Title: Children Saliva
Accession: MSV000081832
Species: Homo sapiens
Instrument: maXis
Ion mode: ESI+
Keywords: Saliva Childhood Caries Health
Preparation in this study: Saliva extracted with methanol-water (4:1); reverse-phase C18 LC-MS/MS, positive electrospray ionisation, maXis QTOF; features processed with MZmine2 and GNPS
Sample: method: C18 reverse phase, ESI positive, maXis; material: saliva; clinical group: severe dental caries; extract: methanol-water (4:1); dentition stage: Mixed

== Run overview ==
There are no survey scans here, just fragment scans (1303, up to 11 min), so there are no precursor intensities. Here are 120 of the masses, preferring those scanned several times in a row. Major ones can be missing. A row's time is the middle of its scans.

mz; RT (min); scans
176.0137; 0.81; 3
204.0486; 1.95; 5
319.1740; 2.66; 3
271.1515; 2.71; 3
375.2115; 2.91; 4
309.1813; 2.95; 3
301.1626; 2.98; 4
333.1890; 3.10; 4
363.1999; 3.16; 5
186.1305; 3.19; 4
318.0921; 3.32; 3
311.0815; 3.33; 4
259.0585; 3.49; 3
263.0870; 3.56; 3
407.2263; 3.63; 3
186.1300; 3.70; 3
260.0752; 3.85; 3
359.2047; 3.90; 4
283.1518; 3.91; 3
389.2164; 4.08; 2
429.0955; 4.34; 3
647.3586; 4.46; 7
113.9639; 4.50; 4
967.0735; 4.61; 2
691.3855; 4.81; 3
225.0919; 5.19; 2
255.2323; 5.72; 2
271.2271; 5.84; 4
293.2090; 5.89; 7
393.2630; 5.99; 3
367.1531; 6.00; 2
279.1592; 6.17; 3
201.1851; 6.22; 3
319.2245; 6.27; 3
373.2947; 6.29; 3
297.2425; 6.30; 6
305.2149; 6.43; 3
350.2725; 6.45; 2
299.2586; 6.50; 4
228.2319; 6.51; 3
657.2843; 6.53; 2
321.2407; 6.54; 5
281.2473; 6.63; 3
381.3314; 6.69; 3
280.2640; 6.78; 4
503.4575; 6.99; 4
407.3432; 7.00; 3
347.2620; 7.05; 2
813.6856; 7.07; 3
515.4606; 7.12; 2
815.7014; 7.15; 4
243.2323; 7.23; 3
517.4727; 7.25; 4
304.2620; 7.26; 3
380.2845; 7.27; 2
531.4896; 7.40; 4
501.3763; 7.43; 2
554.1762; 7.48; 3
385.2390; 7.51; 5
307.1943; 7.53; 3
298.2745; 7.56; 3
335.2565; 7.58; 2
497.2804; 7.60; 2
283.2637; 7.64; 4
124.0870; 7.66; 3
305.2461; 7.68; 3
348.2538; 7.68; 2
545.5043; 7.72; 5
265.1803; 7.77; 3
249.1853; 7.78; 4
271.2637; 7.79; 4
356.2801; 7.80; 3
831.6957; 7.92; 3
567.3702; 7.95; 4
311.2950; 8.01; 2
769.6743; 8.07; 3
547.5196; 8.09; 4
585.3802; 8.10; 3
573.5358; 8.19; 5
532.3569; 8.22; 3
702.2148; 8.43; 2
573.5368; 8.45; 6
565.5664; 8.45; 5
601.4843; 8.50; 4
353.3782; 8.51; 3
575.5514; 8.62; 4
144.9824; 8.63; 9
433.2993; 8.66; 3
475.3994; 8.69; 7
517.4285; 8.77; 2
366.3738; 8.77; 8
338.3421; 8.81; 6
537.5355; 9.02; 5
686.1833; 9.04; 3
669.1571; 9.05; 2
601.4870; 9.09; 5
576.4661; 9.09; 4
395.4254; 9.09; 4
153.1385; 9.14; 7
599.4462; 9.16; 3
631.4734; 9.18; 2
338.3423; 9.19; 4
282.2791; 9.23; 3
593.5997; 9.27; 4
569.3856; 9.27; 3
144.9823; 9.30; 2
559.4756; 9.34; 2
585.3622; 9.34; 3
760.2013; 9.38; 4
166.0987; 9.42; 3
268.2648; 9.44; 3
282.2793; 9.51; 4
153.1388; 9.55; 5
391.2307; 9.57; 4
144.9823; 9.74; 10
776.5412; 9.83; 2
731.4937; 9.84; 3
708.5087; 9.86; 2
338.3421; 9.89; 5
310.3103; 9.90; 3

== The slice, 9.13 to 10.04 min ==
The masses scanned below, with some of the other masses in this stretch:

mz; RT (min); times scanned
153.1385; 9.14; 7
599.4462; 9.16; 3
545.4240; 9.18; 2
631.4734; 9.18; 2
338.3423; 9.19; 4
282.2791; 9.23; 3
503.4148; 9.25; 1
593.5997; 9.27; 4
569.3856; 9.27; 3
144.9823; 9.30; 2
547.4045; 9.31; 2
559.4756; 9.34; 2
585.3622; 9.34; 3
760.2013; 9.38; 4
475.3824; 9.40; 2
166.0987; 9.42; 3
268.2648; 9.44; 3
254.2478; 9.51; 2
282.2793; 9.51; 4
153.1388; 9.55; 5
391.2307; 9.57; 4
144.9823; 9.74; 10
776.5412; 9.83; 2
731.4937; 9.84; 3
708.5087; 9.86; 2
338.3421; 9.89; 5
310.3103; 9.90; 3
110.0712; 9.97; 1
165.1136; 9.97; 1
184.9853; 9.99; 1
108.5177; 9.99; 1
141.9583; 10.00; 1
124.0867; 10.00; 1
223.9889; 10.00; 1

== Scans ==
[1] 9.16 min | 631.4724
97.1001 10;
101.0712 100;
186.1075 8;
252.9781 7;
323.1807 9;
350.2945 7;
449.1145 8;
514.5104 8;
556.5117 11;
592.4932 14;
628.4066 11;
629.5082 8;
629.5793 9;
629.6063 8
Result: Small ions: 101.0712 C4H9N2O+, 97.1001 C7H13+.

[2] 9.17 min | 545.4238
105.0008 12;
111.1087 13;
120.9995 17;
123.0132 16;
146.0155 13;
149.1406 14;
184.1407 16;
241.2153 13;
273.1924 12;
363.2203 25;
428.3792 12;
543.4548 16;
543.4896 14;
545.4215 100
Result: Small ions: 149.1406 C5H17N4O+.

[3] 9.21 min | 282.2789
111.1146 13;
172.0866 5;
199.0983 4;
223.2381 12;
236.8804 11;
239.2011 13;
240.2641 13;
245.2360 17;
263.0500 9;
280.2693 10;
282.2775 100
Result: Ion formula C18H36NO+; adduct and structure open. A better scan would help confirm this.

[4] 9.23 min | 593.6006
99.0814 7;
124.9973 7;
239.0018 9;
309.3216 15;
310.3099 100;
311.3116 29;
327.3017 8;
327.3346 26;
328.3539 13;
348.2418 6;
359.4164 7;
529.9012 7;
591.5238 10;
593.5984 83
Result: Ion formula probably C38H77N2O2+.
Structure candidates for C38H76N2O2 [M+H]+, most likely first:
CCCCCCCCCCCCCCCCCC(=O)NCCNC(=O)CCCCCCCCCCCCCCCCC 0.45
something else 0.55
Peaks:
593.5984 precursor
327.3346 C20H43N2O+
327.3017 C19H39N2O2+
310.3099 C20H40NO+
99.0814 C6H11O+

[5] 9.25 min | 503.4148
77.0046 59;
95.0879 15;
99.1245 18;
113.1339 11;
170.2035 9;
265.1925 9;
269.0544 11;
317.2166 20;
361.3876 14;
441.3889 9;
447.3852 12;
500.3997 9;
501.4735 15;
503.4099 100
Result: No confident match or formula.

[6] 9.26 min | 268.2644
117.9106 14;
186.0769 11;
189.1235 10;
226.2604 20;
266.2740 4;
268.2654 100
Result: Ion formula probably C17H34NO+. A better scan would help confirm this.

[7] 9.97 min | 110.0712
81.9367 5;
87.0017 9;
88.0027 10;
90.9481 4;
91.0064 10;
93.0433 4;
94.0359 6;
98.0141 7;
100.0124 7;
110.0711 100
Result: Ion C5H8N3+, likely [M+H]+ of C5H7N3; structure open.

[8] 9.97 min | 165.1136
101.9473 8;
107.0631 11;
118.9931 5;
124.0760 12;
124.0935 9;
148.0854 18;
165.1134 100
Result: Ion formula probably C8H13N4+. A better scan would help confirm this.

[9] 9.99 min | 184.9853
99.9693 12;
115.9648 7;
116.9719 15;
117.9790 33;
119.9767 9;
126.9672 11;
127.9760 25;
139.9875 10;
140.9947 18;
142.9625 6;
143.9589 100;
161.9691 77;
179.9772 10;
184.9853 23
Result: Likely inorganic or metal-containing ion.

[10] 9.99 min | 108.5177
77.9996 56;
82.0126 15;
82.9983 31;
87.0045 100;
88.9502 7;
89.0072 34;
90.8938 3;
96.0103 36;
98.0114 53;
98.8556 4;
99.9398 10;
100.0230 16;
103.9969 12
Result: Likely inorganic or metal-containing ion. A better scan would help confirm this.

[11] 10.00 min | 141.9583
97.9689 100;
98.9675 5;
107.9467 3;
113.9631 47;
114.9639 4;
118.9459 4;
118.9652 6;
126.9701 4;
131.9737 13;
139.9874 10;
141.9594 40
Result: Likely inorganic or metal-containing ion.

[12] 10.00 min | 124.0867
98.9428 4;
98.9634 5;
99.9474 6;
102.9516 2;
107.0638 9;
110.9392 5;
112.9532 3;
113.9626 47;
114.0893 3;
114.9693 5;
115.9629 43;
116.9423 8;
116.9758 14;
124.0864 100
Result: Ion formula probably C6H10N3+. A better scan would help confirm this.

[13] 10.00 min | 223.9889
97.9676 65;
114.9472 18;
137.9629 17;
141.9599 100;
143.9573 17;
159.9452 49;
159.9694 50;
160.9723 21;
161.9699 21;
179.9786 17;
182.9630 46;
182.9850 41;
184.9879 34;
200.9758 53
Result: Likely inorganic or metal-containing ion.

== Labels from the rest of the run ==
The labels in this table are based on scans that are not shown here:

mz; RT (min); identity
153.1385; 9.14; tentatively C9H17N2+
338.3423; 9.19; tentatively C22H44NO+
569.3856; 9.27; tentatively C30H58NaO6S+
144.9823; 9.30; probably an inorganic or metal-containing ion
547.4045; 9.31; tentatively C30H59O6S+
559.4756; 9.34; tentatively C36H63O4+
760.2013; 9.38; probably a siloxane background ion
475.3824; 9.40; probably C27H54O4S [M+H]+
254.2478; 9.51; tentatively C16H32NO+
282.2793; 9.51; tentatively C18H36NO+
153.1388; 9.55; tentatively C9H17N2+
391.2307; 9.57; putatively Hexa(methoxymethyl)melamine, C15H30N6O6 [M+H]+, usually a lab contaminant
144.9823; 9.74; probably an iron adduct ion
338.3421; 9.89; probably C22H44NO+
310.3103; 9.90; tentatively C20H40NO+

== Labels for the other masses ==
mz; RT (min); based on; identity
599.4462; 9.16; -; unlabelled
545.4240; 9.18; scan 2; unlabelled
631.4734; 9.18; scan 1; unlabelled
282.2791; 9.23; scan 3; probably C18H36NO+
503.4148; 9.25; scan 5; unlabelled
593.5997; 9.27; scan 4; tentatively C38H77N2O2+
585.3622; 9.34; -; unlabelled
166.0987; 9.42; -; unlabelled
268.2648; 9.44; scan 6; tentatively C17H34NO+
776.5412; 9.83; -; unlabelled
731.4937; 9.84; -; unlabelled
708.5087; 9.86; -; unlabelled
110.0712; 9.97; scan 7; probably C5H7N3 [M+H]+
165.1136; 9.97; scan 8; tentatively C8H13N4+
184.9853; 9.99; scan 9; probably an inorganic or metal-containing ion
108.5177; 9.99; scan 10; probably an inorganic or metal-containing ion
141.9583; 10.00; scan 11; probably an inorganic or metal-containing ion
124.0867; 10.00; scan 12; tentatively C6H10N3+
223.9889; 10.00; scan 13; probably an inorganic or metal-containing ion